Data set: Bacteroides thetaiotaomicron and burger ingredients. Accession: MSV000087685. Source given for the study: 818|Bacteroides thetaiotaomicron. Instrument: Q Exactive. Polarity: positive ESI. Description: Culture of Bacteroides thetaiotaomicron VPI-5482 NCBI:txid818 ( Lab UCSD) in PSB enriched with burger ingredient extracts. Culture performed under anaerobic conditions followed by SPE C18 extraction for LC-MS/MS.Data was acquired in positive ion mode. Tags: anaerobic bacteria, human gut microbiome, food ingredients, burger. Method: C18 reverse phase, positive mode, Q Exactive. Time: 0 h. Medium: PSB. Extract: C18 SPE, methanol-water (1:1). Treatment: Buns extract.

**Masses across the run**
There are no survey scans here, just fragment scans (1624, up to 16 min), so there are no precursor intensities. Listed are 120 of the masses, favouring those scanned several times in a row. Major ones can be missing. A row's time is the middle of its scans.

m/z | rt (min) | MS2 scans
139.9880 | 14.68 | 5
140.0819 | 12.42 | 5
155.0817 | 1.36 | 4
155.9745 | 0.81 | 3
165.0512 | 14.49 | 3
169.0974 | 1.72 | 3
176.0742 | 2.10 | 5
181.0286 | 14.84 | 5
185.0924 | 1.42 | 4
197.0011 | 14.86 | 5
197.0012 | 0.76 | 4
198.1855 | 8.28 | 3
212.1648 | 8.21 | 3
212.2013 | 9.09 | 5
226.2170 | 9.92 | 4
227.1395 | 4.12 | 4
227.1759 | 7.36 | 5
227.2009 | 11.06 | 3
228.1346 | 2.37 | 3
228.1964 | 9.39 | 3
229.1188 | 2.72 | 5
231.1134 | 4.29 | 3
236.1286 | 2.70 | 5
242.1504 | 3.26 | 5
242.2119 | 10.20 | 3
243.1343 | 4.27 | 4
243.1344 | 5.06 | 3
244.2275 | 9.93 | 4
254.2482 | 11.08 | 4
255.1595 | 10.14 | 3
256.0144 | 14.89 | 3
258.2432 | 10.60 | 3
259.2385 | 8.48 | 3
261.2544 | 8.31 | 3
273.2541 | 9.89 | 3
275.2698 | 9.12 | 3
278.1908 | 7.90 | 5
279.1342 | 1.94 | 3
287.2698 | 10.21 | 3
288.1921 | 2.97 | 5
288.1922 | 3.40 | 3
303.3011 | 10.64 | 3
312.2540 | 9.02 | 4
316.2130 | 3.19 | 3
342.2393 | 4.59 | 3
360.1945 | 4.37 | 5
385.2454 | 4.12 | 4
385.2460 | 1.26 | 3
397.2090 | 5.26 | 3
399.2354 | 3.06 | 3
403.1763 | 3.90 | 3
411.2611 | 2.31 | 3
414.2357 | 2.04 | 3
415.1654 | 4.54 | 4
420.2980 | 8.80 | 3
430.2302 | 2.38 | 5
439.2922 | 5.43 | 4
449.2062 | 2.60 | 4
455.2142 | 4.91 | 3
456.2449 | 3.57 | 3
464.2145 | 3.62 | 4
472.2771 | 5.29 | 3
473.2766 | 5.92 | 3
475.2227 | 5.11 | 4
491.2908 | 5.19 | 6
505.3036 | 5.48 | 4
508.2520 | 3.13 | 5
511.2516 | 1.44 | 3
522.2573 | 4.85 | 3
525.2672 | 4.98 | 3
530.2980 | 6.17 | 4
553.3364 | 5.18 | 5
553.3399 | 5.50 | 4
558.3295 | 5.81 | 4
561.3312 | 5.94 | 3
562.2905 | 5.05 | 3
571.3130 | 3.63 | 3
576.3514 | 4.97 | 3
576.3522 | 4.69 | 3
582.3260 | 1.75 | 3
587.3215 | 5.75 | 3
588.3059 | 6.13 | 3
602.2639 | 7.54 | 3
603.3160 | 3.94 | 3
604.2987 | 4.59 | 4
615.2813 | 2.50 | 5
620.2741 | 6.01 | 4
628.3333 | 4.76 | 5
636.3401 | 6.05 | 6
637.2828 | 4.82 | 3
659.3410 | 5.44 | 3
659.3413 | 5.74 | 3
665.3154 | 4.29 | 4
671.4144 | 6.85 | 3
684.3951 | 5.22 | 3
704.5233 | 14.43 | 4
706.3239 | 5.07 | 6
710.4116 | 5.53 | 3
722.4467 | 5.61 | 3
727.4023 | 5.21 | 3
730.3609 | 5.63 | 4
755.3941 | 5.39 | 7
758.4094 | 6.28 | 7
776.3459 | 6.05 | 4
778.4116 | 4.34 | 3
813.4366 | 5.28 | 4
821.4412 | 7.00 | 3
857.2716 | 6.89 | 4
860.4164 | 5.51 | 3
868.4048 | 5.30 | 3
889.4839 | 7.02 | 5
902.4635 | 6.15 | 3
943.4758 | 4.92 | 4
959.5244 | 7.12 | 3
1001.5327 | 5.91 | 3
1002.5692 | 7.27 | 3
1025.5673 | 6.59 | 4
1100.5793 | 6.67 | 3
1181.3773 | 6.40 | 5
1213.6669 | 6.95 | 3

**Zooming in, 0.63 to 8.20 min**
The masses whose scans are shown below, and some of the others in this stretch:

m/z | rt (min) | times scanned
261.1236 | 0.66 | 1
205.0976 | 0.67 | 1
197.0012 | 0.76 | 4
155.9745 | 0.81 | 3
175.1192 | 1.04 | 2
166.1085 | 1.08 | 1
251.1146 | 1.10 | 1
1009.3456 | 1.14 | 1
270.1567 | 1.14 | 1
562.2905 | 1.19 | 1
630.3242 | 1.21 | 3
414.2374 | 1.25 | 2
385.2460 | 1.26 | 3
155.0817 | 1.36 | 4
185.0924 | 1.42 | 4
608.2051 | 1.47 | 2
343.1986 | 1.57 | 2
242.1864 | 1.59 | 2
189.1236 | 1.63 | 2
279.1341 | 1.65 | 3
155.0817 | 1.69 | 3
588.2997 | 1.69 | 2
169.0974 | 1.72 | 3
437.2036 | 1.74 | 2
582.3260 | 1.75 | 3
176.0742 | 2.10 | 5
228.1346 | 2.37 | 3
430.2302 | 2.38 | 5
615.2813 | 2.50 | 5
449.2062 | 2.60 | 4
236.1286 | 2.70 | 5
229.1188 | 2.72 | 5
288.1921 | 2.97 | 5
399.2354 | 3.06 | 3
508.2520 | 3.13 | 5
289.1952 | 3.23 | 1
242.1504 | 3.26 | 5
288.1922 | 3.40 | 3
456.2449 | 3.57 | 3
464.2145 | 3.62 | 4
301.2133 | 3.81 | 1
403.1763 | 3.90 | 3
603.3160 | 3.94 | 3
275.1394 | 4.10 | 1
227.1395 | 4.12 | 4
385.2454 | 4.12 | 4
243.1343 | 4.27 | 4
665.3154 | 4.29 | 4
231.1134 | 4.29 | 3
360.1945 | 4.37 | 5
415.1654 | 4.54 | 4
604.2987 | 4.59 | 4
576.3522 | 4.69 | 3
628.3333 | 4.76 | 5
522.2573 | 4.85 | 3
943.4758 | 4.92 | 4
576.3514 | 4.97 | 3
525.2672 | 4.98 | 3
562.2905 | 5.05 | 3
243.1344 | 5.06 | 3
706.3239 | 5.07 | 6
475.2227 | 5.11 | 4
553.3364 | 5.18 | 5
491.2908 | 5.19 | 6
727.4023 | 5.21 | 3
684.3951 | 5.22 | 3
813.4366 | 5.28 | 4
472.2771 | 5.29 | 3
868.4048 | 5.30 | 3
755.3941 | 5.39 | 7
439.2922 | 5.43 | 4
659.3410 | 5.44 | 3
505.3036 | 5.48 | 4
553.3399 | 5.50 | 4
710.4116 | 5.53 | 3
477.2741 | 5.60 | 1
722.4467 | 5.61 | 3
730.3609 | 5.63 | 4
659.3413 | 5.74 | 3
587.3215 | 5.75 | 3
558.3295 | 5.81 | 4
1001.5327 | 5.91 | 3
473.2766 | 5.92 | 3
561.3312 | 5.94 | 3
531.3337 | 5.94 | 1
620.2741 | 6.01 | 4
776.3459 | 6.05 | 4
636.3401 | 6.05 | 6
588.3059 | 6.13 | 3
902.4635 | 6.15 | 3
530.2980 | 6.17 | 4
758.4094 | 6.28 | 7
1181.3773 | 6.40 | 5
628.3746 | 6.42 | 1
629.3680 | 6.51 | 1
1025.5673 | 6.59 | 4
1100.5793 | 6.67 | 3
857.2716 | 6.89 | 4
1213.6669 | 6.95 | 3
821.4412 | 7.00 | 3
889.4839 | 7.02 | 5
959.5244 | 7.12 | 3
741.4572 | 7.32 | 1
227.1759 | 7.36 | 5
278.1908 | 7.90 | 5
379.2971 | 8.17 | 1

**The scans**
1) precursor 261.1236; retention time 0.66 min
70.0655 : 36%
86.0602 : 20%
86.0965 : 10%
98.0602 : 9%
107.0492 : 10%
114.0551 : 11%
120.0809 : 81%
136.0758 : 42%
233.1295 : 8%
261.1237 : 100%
Composition C14H17N2O3+; not identified further. (p = 1.00). Likely class: Carboxylic acids and derivatives.
Assigned peaks:
  261.1237 = precursor
  233.1295 = C13H17N2O2+ loss of CO
  136.0758 = C8H10NO+
  120.0809 = C8H10N+
  114.0551 = C5H8NO2+
  107.0492 = C7H7O+
  98.0602 = C5H8NO+
  86.0965 = C5H12N+
  86.0602 = C4H8NO+
  70.0655 = C4H8N+

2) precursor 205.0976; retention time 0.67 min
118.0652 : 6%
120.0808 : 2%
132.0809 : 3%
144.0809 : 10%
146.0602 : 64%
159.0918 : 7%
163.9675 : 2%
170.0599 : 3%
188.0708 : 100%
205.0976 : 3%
Putatively Tryptophan (C11H12N2O2, [M+H]+): NC(Cc1c[nH]c2ccccc12)C(=O)O The isomer O=C(O)CNCc1c[nH]c2ccccc12 fits about as well. Class: Organoheterocyclic compounds > Indoles and derivatives.
Assigned peaks:
  205.0976 = precursor
  188.0708 = C11H10NO2+ loss of NH3
  170.0599 = C11H8NO+ loss of H2O + NH3
  159.0918 = C10H11N2+ loss of CH2O2
  146.0602 = C9H8NO+ loss of C2H5NO
  144.0809 = C10H10N+ loss of CH3NO2
  132.0809 = C9H10N+ loss of C2H3NO2
  118.0652 = C8H8N+ loss of C3H5NO2

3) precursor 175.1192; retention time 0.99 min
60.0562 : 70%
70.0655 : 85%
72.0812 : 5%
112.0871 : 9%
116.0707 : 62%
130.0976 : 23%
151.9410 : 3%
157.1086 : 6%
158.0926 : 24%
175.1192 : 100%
[M+H]+, C6H14N4O2, N=C(N)NCCCC(N)C(=O)O, Arginine [level 2]. Class: Carboxylic acids and derivatives.
Assigned peaks:
  175.1192 = precursor
  158.0926 = C6H12N3O2+ loss of NH3
  157.1086 = C6H13N4O+ loss of H2O
  130.0976 = C5H12N3O+ loss of CH3NO
  116.0707 = C5H10NO2+ from *CCCC(N)C(=O)O
  112.0871 = C5H10N3+ loss of CH5NO2
  72.0812 = C4H10N+
  70.0655 = C4H8N+

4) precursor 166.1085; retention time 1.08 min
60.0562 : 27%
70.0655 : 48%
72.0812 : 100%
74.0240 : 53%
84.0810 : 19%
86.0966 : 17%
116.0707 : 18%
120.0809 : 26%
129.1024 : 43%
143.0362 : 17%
Fragments with one fitting formula: 129.1024 C6H13N2O+, 120.0809 C8H10N+, 86.0966 C5H12N+, 72.0812 C4H10N+.

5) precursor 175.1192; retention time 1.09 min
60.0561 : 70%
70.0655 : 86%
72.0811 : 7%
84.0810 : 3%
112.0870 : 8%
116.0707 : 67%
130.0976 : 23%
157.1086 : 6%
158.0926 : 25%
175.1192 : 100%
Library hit: Arginine; C6H14N4O2; [M+H]+; N=C(N)NCCCC(N)C(=O)O. Class: Organic acids and derivatives / Carboxylic acids and derivatives.
Assigned peaks:
  175.1192 = precursor
  158.0926 = C6H12N3O2+ loss of NH3
  157.1086 = C6H13N4O+ loss of H2O
  130.0976 = C5H12N3O+ loss of CH3NO
  116.0707 = C5H10NO2+ from *CCCC(N)C(=O)O
  112.0870 = C5H10N3+ loss of CH5NO2
  72.0811 = C4H10N+
  70.0655 = C4H8N+

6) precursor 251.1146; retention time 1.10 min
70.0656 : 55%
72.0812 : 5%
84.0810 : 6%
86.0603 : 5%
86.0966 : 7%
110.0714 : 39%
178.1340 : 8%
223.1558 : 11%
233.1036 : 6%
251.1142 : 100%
Composition C11H15N4O3+; not identified further. (p = 0.97). Likely class: Carboxylic acids and derivatives.
Assigned peaks:
  251.1142 = precursor
  233.1036 = C11H13N4O2+ loss of H2O
  110.0714 = C5H8N3+
  86.0966 = C5H12N+
  86.0603 = C4H8NO+
  84.0810 = C5H10N+
  72.0812 = C4H10N+
  70.0656 = C4H8N+

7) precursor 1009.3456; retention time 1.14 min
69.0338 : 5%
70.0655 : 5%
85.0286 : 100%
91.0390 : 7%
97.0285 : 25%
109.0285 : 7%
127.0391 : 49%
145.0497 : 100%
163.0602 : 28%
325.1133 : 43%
Fragments with one fitting formula: 163.0602 C6H11O5+, 145.0497 C6H9O4+, 127.0391 C6H7O3+, 109.0285 C6H5O2+, 97.0285 C5H5O2+, 91.0390 C3H7O3+, 85.0286 C4H5O2+.

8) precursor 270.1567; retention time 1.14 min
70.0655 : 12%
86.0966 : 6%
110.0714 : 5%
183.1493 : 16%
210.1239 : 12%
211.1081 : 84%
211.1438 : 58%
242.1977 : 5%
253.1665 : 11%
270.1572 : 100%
Likely formula C11H19N5O3 ([M+H]+, ion C11H20N5O3+). (p = 0.96). Likely class: Carboxylic acids and derivatives.
Assigned peaks:
  270.1572 = precursor
  211.1081 = C10H15N2O3+ loss of CH5N3
  210.1239 = C10H16N3O2+ loss of CH4N2O
  183.1493 = C10H19N2O+ loss of CHN3O2
  110.0714 = C5H8N3+
  86.0966 = C5H12N+
  70.0655 = C4H8N+
Structure candidates for C11H19N5O3 [M+H]+, most likely first:
  0.17 N=C(N)NCCCC1NC(=O)C2CC(O)CN2C1=O (in silico)
  0.83 not listed

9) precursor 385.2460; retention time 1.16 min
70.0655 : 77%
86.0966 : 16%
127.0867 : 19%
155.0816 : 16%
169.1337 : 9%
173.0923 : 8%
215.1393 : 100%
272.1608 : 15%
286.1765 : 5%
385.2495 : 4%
Likely formula C18H32N4O5 ([M+H]+, ion C18H33N4O5+). (p = 0.98). Likely class: Polypeptides.
Assigned peaks:
  385.2495 = precursor
  286.1765 = C13H24N3O4+ loss of C5H9NO
  272.1608 = C12H22N3O4+
  215.1393 = C10H19N2O3+
  173.0923 = C7H13N2O3+
  169.1337 = C9H17N2O+
  155.0816 = C7H11N2O2+
  127.0867 = C6H11N2O+
  86.0966 = C5H12N+
  70.0655 = C4H8N+
Structure candidates for C18H32N4O5 [M+H]+, most likely first:
  0.11 CC(C)CC(N)C(=O)NCC(=O)N1CCCC1C(=O)NC(C(=O)O)C(C)C (in silico)
  0.09 CCC(C)C(N)C(=O)NCC(=O)N1CCCC1C(=O)NC(C(=O)O)C(C)C (in silico)
  0.80 not listed

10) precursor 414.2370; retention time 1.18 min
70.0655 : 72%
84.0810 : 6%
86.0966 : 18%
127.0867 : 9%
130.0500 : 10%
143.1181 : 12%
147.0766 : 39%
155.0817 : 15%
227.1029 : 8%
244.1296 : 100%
Likely formula C18H31N5O6 ([M+H]+, ion C18H32N5O6+). (p = 0.99). Likely class: Polypeptides.
Assigned peaks:
  244.1296 = C10H18N3O4+
  227.1029 = C10H15N2O4+
  155.0817 = C7H11N2O2+
  147.0766 = C5H11N2O3+
  143.1181 = C7H15N2O+
  130.0500 = C5H8NO3+
  127.0867 = C6H11N2O+
  86.0966 = C5H12N+
  84.0810 = C5H10N+
  70.0655 = C4H8N+
Structure candidates for C18H31N5O6 [M+H]+, most likely first:
  0.06 CC(C)CC(NC(=O)CN)C(=O)N1CCCC1C(=O)NC(CCC(N)=O)C(=O)O (in silico)
  0.05 CCC(C)C(NC(=O)CN)C(=O)N1CCCC1C(=O)NC(CCC(N)=O)C(=O)O (in silico)
  0.89 not listed

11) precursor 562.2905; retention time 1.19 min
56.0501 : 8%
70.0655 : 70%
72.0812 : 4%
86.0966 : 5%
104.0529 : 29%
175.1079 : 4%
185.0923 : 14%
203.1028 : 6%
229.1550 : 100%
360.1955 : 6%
Likely formula C24H43N5O8S ([M+H]+, ion C24H44N5O8S+). (p = 0.96).
Assigned peaks:
  360.1955 = C16H30N3O4S+
  229.1550 = C11H21N2O3+
  203.1028 = C8H15N2O4+
  185.0923 = C8H13N2O3+
  175.1079 = C7H15N2O3+
  104.0529 = C4H10NS+
  86.0966 = C5H12N+
  70.0655 = C4H8N+
  56.0501 = C3H6N+
Structure candidates for C24H43N5O8S [M+H]+, most likely first:
  0.07 CSCCC(NC(=O)C(NC(=O)C(N)C(C)O)C(C)O)C(=O)N1CCCC1C(=O)NC(CC(C)C)C(=O)O (in silico)
  0.05 CCC(C)C(NC(=O)C1CCCN1C(=O)C(CCSC)NC(=O)C(NC(=O)C(N)C(C)O)C(C)O)C(=O)O (in silico)
  0.88 not listed

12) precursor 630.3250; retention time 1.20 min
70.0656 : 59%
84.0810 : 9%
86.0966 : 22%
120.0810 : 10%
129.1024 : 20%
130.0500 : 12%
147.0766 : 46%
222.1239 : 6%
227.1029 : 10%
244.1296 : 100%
Likely formula C30H43N7O8 ([M+H]+, ion C30H44N7O8+). (p = 0.98). Likely class: Polypeptides.
Assigned peaks:
  244.1296 = C10H18N3O4+
  227.1029 = C10H15N2O4+
  222.1239 = C11H16N3O2+
  147.0766 = C5H11N2O3+
  130.0500 = C5H8NO3+
  129.1024 = C6H13N2O+
  120.0810 = C8H10N+
  86.0966 = C5H12N+
  84.0810 = C5H10N+
  70.0656 = C4H8N+
Structure candidates for C30H43N7O8 [M+H]+, most likely first:
  0.23 NCCCCC(NC(=O)C1CCC(=O)N1)C(=O)NC(Cc1ccccc1)C(=O)N1CCCC1C(=O)NC(CCC(N)=O)C(=O)O (in silico)
  0.77 not listed

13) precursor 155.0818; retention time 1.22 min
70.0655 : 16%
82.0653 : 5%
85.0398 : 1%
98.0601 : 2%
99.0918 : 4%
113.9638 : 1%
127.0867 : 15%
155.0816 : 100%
Composition C7H11N2O2+; not identified further. (p = 1.00). Likely class: Carboxylic acids and derivatives. May be an in-source fragment.
Assigned peaks:
  155.0816 = precursor
  127.0867 = C6H11N2O+ loss of CO
  99.0918 = C5H11N2+ loss of C2O2
  98.0601 = C5H8NO+ loss of C2H3NO
  82.0653 = C5H8N+ loss of C2H3NO2
  70.0655 = C4H8N+ loss of C3H3NO2

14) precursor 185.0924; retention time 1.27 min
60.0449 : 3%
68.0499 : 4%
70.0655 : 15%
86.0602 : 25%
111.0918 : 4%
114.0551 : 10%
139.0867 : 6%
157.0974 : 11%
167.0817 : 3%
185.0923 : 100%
Composition C8H13N2O3+; not identified further. (p = 1.00). Likely class: Carboxylic acids and derivatives.
Assigned peaks:
  185.0923 = precursor
  167.0817 = C8H11N2O2+ loss of H2O
  157.0974 = C7H13N2O2+ loss of CO
  139.0867 = C7H11N2O+ loss of CH2O2
  114.0551 = C5H8NO2+ loss of C3H5NO
  111.0918 = C6H11N2+ loss of C2H2O3
  86.0602 = C4H8NO+ loss of C4H5NO2
  70.0655 = C4H8N+
  68.0499 = C4H6N+
  60.0449 = C2H6NO+

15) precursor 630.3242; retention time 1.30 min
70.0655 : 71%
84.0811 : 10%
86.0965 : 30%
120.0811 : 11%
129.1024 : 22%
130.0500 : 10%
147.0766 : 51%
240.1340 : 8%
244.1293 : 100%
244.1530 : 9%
Likely formula C30H43N7O8 ([M+H]+, ion C30H44N7O8+). (p = 0.95). Likely class: Polypeptides.
Assigned peaks:
  244.1293 = C10H18N3O4+
  240.1340 = C11H18N3O3+
  147.0766 = C5H11N2O3+
  130.0500 = C5H8NO3+
  129.1024 = C6H13N2O+
  120.0811 = C8H10N+
  86.0965 = C5H12N+
  84.0811 = C5H10N+
  70.0655 = C4H8N+
Structure candidates for C30H43N7O8 [M+H]+, most likely first:
  0.23 NCCCCC(NC(=O)C1CCC(=O)N1)C(=O)NC(Cc1ccccc1)C(=O)N1CCCC1C(=O)NC(CCC(N)=O)C(=O)O (in silico)
  0.77 not listed

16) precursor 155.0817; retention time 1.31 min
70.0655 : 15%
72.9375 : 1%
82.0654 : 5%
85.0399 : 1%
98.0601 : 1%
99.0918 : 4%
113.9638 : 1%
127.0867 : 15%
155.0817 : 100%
Composition C7H11N2O2+; not identified further. (p = 1.00). Likely class: Carboxylic acids and derivatives.
Assigned peaks:
  155.0817 = precursor
  127.0867 = C6H11N2O+ loss of CO
  99.0918 = C5H11N2+ loss of C2O2
  98.0601 = C5H8NO+ loss of C2H3NO
  82.0654 = C5H8N+ loss of C2H3NO2
  70.0655 = C4H8N+ loss of C3H3NO2

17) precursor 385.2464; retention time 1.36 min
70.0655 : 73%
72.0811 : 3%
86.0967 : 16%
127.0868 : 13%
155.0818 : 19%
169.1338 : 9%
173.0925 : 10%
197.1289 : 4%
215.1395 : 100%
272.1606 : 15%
Likely formula C18H32N4O5 ([M+H]+, ion C18H33N4O5+). (p = 0.98). Likely class: Polypeptides.
Assigned peaks:
  272.1606 = C12H22N3O4+
  215.1395 = C10H19N2O3+
  173.0925 = C7H13N2O3+
  169.1338 = C9H17N2O+
  155.0818 = C7H11N2O2+
  127.0868 = C6H11N2O+
  86.0967 = C5H12N+
  70.0655 = C4H8N+
Structure candidates for C18H32N4O5 [M+H]+, most likely first:
  0.11 CC(C)CC(N)C(=O)NCC(=O)N1CCCC1C(=O)NC(C(=O)O)C(C)C (in silico)
  0.09 CCC(C)C(N)C(=O)NCC(=O)N1CCCC1C(=O)NC(C(=O)O)C(C)C (in silico)
  0.80 not listed

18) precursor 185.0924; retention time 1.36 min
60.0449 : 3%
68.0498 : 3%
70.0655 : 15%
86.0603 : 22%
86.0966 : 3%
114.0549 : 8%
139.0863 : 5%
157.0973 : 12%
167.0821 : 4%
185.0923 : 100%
Composition C8H13N2O3+; not identified further. (p = 1.00). Likely class: Carboxylic acids and derivatives.
Assigned peaks:
  185.0923 = precursor
  167.0821 = C8H11N2O2+ loss of H2O
  157.0973 = C7H13N2O2+ loss of CO
  139.0863 = C7H11N2O+ loss of CH2O2
  114.0549 = C5H8NO2+ loss of C3H5NO
  86.0966 = C5H12N+ loss of C3HNO3
  86.0603 = C4H8NO+ loss of C4H5NO2
  70.0655 = C4H8N+
  68.0498 = C4H6N+
  60.0449 = C2H6NO+

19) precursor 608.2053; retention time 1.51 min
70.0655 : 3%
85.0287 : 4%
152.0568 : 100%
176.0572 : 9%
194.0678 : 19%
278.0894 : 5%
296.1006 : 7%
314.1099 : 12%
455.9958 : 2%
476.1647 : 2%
Composition C22H34N5O15+; not identified further. (p = 0.93).
Assigned peaks:
  314.1099 = C11H16N5O6+
  278.0894 = C11H12N5O4+
  194.0678 = C7H8N5O2+
  176.0572 = C7H6N5O+
  152.0568 = C5H6N5O+
  85.0287 = C4H5O2+

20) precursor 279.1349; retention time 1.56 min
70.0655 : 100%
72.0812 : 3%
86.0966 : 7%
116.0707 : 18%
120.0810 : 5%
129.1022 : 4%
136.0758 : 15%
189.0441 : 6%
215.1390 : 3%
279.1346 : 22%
Likely formula C14H18N2O4 ([M+H]+, ion C14H19N2O4+). (p = 0.98). Likely class: Carboxylic acids and derivatives.
Assigned peaks:
  279.1346 = precursor
  136.0758 = C8H10NO+
  120.0810 = C8H10N+
  116.0707 = C5H10NO2+
  86.0966 = C5H12N+
  70.0655 = C4H8N+

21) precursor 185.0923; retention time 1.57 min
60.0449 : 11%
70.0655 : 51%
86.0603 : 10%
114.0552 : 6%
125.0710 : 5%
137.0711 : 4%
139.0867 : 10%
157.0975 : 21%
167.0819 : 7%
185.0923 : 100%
Composition C8H13N2O3+; not identified further. (p = 1.00). Likely class: Carboxylic acids and derivatives.
Assigned peaks:
  185.0923 = precursor
  167.0819 = C8H11N2O2+ loss of H2O
  157.0975 = C7H13N2O2+ loss of CO
  139.0867 = C7H11N2O+ loss of CH2O2
  137.0711 = C7H9N2O+ loss of CH4O2
  125.0710 = C6H9N2O+ loss of C2H4O2
  114.0552 = C5H8NO2+ loss of C3H5NO
  86.0603 = C4H8NO+ loss of C4H5NO2
  70.0655 = C4H8N+
  60.0449 = C2H6NO+
Structure candidates for C8H12N2O3 [M+H]+, most likely first:
  0.23 S,R,R-cyclo(Ala, OHPro), CC1N=C(O)C2CC(O)CN2C1=O
  0.04 O=C1NC(CO)C(=O)N2CCCC12
  0.73 not listed

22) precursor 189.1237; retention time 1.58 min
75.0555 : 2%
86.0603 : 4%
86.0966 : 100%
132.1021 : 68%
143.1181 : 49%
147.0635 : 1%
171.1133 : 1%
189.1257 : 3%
Likely formula C8H16N2O3 ([M+H]+, ion C8H17N2O3+). (p = 0.98). Likely class: Carboxylic acids and derivatives.
Assigned peaks:
  189.1257 = precursor
  143.1181 = C7H15N2O+ loss of CH2O2
  132.1021 = C6H14NO2+ loss of C2H3NO
  86.0966 = C5H12N+
Structure candidates for C8H16N2O3 [M+H]+, most likely first:
  0.16 Gly-Ile, CCC(C)C(NC(=O)CN)C(=O)O
  0.12 Gly-Leu, CC(C)CC(NC(=O)CN)C(=O)O
  0.72 not listed

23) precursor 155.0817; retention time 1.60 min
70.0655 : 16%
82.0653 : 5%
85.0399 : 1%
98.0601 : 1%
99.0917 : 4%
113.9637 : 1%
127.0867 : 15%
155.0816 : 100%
Composition C7H11N2O2+; not identified further. (p = 1.00). Likely class: Carboxylic acids and derivatives. May be an in-source fragment.
Assigned peaks:
  155.0816 = precursor
  127.0867 = C6H11N2O+ loss of CO
  99.0917 = C5H11N2+ loss of C2O2
  98.0601 = C5H8NO+ loss of C2H3NO
  82.0653 = C5H8N+ loss of C2H3NO2
  70.0655 = C4H8N+ loss of C3H3NO2

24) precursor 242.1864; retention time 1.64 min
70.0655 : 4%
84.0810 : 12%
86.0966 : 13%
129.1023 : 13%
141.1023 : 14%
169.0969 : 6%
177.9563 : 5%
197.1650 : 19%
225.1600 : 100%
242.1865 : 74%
Likely formula C12H23N3O2 ([M+H]+, ion C12H24N3O2+). (p = 0.74).
Assigned peaks:
  242.1865 = precursor
  225.1600 = C12H21N2O2+ loss of NH3
  197.1650 = C11H21N2O+ loss of CH3NO
  169.0969 = C8H13N2O2+ loss of C4H11N
  141.1023 = C7H13N2O+
  129.1023 = C6H13N2O+
  86.0966 = C5H12N+
  84.0810 = C5H10N+
  70.0655 = C4H8N+
Structure candidates for C12H23N3O2 [M+H]+, most likely first:
  0.40 3-(4-aminobutyl)-6-(2-methylpropyl)piperazine-2,5-dione, CC(C)CC1NC(=O)C(CCCCN)NC1=O
  0.10 3-(4-aminobutyl)-6-[(2S)-butan-2-yl]piperazine-2,5-dione, CCC(C)C1NC(=O)C(CCCCN)NC1=O (in silico)
  0.50 not listed

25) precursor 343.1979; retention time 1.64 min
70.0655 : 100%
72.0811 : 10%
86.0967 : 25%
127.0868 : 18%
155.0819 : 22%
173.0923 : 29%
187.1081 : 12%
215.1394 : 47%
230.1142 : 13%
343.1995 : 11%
Likely formula C15H26N4O5 ([M+H]+, ion C15H27N4O5+). (p = 0.95). Likely class: Polypeptides.
Assigned peaks:
  343.1995 = precursor
  230.1142 = C9H16N3O4+
  215.1394 = C10H19N2O3+
  187.1081 = C8H15N2O3+
  173.0923 = C7H13N2O3+
  155.0819 = C7H11N2O2+
  127.0868 = C6H11N2O+
  86.0967 = C5H12N+
  72.0811 = C4H10N+
  70.0655 = C4H8N+

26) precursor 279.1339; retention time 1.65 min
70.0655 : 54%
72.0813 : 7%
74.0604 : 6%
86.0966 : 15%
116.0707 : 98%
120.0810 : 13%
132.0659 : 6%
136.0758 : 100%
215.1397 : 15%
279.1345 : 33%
Level 3: C14H18N2O4 | [M+H]+ | tyrosyl-proline or isomer | NC(Cc1ccc(O)cc1)C(=O)N1CCCC1C(=O)O. Class: Organic acids and derivatives / Carboxylic acids and derivatives.
Assigned peaks:
  279.1345 = precursor
  136.0758 = C8H10NO+
  120.0810 = C8H10N+
  116.0707 = C5H10NO2+
  86.0966 = C5H12N+
  72.0813 = C4H10N+
  70.0655 = C4H8N+

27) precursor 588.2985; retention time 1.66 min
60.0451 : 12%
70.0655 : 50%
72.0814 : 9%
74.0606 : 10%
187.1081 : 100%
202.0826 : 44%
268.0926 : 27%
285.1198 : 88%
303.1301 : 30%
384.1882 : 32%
Likely formula C24H41N7O10 ([M+H]+, ion C24H42N7O10+). (p = 0.98). Likely class: Carboxylic acids and derivatives.
Assigned peaks:
  285.1198 = C11H17N4O5+
  268.0926 = C11H14N3O5+
  202.0826 = C7H12N3O4+
  187.1081 = C8H15N2O3+
  74.0606 = C3H8NO+
  72.0814 = C4H10N+
  70.0655 = C4H8N+
  60.0451 = C2H6NO+

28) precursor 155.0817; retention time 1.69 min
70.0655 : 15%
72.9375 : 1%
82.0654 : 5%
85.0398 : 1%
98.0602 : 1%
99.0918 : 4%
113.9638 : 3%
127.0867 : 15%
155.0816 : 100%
Composition C7H11N2O2+; not identified further. (p = 1.00). Likely class: Carboxylic acids and derivatives. May be an in-source fragment.
Assigned peaks:
  155.0816 = precursor
  127.0867 = C6H11N2O+ loss of CO
  99.0918 = C5H11N2+ loss of C2O2
  98.0602 = C5H8NO+ loss of C2H3NO
  82.0654 = C5H8N+ loss of C2H3NO2
  70.0655 = C4H8N+ loss of C3H3NO2

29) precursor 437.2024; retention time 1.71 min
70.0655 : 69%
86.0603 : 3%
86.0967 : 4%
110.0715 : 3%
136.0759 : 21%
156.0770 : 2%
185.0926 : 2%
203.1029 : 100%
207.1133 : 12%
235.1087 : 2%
Likely formula C20H28N4O7 ([M+H]+, ion C20H29N4O7+). (p = 1.00). Likely class: Polypeptides.
Assigned peaks:
  207.1133 = C11H15N2O2+
  203.1029 = C8H15N2O4+
  136.0759 = C8H10NO+
  86.0967 = C5H12N+
  70.0655 = C4H8N+
Structure candidates for C20H28N4O7 [M+H]+, most likely first:
  0.10 CC(NC(=O)C(N)Cc1ccc(O)cc1)C(=O)N1CCCC1C(=O)NC(CO)C(=O)O (in silico)
  0.06 CC(N)C(=O)NC(Cc1ccc(O)cc1)C(=O)N1CCCC1C(=O)NC(CO)C(=O)O (in silico)
  0.84 not listed

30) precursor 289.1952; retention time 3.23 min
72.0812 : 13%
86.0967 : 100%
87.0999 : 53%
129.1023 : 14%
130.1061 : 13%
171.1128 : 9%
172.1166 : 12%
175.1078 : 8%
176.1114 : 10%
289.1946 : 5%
Fragments with one fitting formula: 171.1128 C8H15N2O2+, 129.1023 C6H13N2O+, 86.0967 C5H12N+, 72.0812 C4H10N+.

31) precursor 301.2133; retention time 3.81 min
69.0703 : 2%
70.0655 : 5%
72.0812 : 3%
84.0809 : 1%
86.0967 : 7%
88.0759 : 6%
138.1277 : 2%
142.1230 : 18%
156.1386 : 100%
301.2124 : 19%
Candidate ion formulas, none certain: C15H29N2O4+, score 0.60. Top candidate: [M+H]+ of C15H28N2O4. Under C15H29N2O4+: fragments: 156.1386 C9H18NO+, 142.1230 C8H16NO+, 88.0759 C4H10NO+, 86.0967 C5H12N+, 70.0655 C4H8N+.

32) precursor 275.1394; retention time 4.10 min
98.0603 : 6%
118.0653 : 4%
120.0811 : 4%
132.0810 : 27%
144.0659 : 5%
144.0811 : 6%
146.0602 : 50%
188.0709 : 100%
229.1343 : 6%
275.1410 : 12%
[M+H]+ of C15H18N2O3; a weak lead is 3-(1H-indol-3-yl)-2-(2-methylpropanamido)propanoic acid, CC(C)C(=O)NC(Cc1c[nH]c2ccccc12)C(=O)O or something close to it. (p = 0.52). Likely class: Indoles and derivatives.
Assigned peaks:
  275.1410 = precursor
  229.1343 = C14H17N2O+ loss of CH2O2
  188.0709 = C11H10NO2+ loss of C4H9NO
  146.0602 = C9H8NO+
  144.0811 = C10H10N+
  144.0659 = C6H10NO3+
  132.0810 = C9H10N+
  120.0811 = C8H10N+
  118.0653 = C8H8N+
  98.0603 = C5H8NO+

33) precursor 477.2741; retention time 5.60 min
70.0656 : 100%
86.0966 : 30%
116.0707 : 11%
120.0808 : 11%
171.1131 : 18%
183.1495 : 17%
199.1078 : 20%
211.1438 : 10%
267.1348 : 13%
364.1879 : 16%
Best ion formula, uncertain: C21H41N4O6S+. This spectrum alone may not be enough to confirm it. (p = 0.56).
Assigned peaks:
  267.1348 = C13H19N2O4+
  211.1438 = C11H19N2O2+
  199.1078 = C9H15N2O3+
  183.1495 = C10H19N2O+
  171.1131 = C8H15N2O2+
  120.0808 = C8H10N+
  116.0707 = C5H10NO2+
  86.0966 = C5H12N+
  70.0656 = C4H8N+

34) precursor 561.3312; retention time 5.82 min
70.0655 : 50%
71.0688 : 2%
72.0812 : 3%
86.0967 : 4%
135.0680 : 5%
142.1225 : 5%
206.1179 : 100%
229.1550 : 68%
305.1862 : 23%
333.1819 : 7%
Fragments with one fitting formula: 142.1225 C8H16NO+, 70.0655 C4H8N+.

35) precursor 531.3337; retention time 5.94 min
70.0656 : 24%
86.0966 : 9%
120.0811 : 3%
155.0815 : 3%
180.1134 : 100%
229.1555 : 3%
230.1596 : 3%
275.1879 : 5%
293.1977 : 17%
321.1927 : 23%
Best ion formula, uncertain: C32H43N4O3+. (p = 0.53).
Assigned peaks:
  321.1927 = C16H25N4O3+
  293.1977 = C15H25N4O2+
  275.1879 = C15H23N4O+
  180.1134 = C9H14N3O+
  86.0966 = C5H12N+
  70.0656 = C4H8N+

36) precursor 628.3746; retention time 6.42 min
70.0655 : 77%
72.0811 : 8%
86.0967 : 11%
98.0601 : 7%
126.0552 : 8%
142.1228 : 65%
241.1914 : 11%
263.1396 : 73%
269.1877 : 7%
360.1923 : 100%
Candidate ion formulas, none certain: C38H50N3O5+, score 0.12. Fragments with one fitting formula: 142.1228 C8H16NO+, 126.0552 C6H8NO2+, 98.0601 C5H8NO+, 86.0967 C5H12N+, 72.0811 C4H10N+, 70.0655 C4H8N+.

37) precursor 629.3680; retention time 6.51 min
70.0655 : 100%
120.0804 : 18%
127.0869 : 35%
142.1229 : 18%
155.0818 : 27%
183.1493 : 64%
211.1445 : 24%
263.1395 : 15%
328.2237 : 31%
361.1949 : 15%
[M+H]+ of C32H48N6O7; a weak lead is CCC(C)C(NC(=O)C1CCCN1C(=O)C(Cc1ccccc1)NC(=O)C1CCCN1C(=O)CN)C(=O)NC(C(=O)O)C(C)C or something close to it. (p = 0.52). Likely class: Polypeptides.
Assigned peaks:
  361.1949 = C14H27N5O6+•
  328.2237 = C16H30N3O4+
  263.1395 = C14H19N2O3+
  211.1445 = C11H19N2O2+
  183.1493 = C10H19N2O+
  155.0818 = C7H11N2O2+
  142.1229 = C8H16NO+
  127.0869 = C6H11N2O+
  120.0804 = C8H10N+
  70.0655 = C4H8N+
Structure candidates for C32H48N6O7 [M+H]+, most likely first:
  0.44 CCC(C)C(NC(=O)C1CCCN1C(=O)C(Cc1ccccc1)NC(=O)C1CCCN1C(=O)CN)C(=O)NC(C(=O)O)C(C)C
  0.07 CC(C)CC(NC(=O)C1CCCN1C(=O)C(Cc1ccccc1)NC(=O)C1CCCN1C(=O)CN)C(=O)NC(C(=O)O)C(C)C (in silico)
  0.49 not listed

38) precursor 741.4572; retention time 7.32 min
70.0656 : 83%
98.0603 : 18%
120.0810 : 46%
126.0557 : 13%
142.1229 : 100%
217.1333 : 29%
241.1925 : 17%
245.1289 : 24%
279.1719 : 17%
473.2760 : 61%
Fragments with one fitting formula: 142.1229 C8H16NO+, 126.0557 C6H8NO2+, 120.0810 C8H10N+, 98.0603 C5H8NO+, 70.0656 C4H8N+.

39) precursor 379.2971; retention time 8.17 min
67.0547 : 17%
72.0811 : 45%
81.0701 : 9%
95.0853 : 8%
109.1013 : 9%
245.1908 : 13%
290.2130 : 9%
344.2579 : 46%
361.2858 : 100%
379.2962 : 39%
Likely formula C22H38N2O3 ([M+H]+, ion C22H39N2O3+). (p = 0.87).
Assigned peaks:
  379.2962 = precursor
  361.2858 = C22H37N2O2+ loss of H2O
  344.2579 = C22H34NO2+ loss of H2O + NH3
  245.1908 = C17H25O+
  109.1013 = C8H13+
  95.0853 = C7H11+
  81.0701 = C6H9+
  72.0811 = C4H10N+
  67.0547 = C5H7+

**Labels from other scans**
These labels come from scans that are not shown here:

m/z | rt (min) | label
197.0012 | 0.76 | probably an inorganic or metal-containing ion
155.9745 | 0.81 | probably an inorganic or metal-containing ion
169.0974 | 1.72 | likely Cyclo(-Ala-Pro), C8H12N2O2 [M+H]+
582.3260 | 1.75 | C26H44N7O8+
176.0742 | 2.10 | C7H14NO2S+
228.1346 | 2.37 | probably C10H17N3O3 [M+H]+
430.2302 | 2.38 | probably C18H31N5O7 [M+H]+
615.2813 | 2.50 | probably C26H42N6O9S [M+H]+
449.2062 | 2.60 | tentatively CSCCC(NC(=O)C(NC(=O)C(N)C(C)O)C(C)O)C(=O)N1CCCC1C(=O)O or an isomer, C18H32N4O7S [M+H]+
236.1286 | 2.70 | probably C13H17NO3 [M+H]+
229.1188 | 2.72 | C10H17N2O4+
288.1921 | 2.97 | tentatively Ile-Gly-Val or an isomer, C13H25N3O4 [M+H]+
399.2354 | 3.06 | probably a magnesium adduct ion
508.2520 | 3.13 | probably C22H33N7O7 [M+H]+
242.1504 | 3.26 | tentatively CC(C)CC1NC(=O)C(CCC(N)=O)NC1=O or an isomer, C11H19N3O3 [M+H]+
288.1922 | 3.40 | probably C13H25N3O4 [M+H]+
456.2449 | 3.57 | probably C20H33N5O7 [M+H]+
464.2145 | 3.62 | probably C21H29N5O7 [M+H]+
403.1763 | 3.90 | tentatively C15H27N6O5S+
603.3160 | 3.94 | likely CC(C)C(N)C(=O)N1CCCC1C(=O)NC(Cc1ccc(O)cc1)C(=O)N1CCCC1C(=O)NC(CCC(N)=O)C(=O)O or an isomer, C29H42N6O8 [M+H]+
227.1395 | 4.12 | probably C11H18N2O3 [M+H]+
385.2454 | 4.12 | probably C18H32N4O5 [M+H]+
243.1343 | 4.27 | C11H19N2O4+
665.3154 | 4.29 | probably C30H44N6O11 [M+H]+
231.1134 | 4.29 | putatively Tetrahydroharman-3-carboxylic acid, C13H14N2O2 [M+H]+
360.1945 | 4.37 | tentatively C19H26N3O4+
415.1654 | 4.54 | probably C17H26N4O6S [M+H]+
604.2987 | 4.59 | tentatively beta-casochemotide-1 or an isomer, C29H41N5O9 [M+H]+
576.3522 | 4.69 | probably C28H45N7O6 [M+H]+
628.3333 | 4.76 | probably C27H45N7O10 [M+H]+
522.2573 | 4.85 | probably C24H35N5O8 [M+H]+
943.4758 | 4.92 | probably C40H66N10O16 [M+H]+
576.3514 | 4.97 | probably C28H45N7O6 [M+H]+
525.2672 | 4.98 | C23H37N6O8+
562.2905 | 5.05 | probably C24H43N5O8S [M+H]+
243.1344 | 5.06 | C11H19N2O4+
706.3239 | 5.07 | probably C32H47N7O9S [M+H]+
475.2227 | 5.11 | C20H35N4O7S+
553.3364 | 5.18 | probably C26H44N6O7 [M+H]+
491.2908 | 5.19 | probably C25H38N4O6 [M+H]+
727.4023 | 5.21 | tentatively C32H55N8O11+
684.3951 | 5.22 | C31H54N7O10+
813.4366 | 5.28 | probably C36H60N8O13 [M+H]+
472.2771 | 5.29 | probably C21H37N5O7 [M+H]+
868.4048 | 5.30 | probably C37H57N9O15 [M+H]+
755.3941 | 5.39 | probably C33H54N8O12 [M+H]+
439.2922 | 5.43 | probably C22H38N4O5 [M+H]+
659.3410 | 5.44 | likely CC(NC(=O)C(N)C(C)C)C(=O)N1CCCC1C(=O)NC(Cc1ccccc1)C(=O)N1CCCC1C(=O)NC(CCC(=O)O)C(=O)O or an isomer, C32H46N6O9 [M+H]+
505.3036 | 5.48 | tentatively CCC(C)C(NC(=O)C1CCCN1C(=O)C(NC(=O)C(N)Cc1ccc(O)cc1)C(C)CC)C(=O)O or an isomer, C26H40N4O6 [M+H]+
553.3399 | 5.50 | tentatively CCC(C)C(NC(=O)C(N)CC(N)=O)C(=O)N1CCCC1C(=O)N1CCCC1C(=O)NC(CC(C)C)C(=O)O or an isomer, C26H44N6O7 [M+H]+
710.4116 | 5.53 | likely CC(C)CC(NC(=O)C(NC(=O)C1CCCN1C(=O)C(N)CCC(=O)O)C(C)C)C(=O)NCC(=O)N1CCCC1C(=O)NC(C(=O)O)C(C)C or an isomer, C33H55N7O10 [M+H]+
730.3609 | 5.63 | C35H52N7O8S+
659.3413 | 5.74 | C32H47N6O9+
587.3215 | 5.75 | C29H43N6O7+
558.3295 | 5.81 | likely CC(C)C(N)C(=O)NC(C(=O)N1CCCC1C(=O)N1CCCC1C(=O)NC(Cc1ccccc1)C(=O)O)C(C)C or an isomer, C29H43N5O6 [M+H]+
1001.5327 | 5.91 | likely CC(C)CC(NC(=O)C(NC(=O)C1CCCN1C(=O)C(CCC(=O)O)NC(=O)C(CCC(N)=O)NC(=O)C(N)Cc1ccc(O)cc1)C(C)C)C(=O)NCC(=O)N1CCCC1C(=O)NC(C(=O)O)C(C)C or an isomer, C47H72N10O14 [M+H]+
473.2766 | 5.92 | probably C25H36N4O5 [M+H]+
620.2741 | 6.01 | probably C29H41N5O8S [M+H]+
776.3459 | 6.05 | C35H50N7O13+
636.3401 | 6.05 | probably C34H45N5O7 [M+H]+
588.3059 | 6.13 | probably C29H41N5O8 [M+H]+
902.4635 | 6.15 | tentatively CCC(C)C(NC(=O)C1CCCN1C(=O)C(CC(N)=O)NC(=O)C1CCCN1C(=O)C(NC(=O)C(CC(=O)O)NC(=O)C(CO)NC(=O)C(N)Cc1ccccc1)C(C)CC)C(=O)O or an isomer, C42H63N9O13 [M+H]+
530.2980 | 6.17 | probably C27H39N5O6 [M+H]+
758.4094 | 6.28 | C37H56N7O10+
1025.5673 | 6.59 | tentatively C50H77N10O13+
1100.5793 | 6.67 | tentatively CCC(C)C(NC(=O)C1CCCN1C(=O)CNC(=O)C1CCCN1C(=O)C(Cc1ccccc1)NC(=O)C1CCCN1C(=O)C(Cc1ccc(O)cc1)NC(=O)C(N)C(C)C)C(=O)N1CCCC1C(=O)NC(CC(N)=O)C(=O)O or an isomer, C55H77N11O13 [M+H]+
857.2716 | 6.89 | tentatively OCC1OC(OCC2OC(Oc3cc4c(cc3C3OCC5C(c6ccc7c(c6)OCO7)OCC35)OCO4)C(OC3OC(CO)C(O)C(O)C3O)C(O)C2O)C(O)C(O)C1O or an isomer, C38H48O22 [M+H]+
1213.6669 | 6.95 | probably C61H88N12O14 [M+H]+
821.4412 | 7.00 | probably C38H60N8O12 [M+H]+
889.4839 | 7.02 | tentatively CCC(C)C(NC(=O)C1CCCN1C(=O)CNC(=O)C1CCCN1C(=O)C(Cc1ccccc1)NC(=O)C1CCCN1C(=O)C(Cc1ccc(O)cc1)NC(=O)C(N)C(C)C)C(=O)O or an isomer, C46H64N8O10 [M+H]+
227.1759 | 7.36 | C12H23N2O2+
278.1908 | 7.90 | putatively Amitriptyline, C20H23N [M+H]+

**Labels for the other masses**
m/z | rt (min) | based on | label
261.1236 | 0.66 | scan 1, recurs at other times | C14H17N2O3+ (perhaps background, or a peak's tail)
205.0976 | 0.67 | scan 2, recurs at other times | putatively Tryptophan or an isomer, C11H12N2O2 [M+H]+ (perhaps background, or a peak's tail)
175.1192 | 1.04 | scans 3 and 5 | putatively Arginine, C6H14N4O2 [M+H]+
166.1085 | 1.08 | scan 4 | not assigned
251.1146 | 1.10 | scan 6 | C11H15N4O3+
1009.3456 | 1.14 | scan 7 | not assigned
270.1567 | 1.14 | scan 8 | probably C11H19N5O3 [M+H]+
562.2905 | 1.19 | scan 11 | probably C24H43N5O8S [M+H]+
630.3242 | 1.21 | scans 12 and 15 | probably C30H43N7O8 [M+H]+
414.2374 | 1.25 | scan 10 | probably C18H31N5O6 [M+H]+
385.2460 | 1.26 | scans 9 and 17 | probably C18H32N4O5 [M+H]+
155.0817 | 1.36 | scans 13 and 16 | C7H11N2O2+
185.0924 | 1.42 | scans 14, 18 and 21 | C8H13N2O3+
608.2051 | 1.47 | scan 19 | C22H34N5O15+
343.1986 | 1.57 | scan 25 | probably C15H26N4O5 [M+H]+
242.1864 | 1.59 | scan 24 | probably C12H23N3O2 [M+H]+
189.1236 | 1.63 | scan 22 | probably C8H16N2O3 [M+H]+
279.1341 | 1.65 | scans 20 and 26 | tentatively tyrosyl-proline or an isomer, C14H18N2O4 [M+H]+
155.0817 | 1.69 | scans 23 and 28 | C7H11N2O2+
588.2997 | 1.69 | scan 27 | probably C24H41N7O10 [M+H]+
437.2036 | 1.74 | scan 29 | probably C20H28N4O7 [M+H]+
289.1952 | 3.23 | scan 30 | not assigned
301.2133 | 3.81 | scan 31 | not assigned
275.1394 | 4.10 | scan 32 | tentatively 3-(1H-indol-3-yl)-2-(2-methylpropanamido)propanoic acid or an isomer, C15H18N2O3 [M+H]+
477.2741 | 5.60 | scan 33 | tentatively C21H41N4O6S+
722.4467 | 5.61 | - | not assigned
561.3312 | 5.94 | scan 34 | not assigned
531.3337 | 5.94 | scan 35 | tentatively C32H43N4O3+
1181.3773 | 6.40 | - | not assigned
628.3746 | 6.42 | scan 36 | not assigned
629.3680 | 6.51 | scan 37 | tentatively CCC(C)C(NC(=O)C1CCCN1C(=O)C(Cc1ccccc1)NC(=O)C1CCCN1C(=O)CN)C(=O)NC(C(=O)O)C(C)C or an isomer, C32H48N6O7 [M+H]+
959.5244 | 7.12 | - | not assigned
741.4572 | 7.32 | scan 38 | not assigned
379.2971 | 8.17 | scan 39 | probably C22H38N2O3 [M+H]+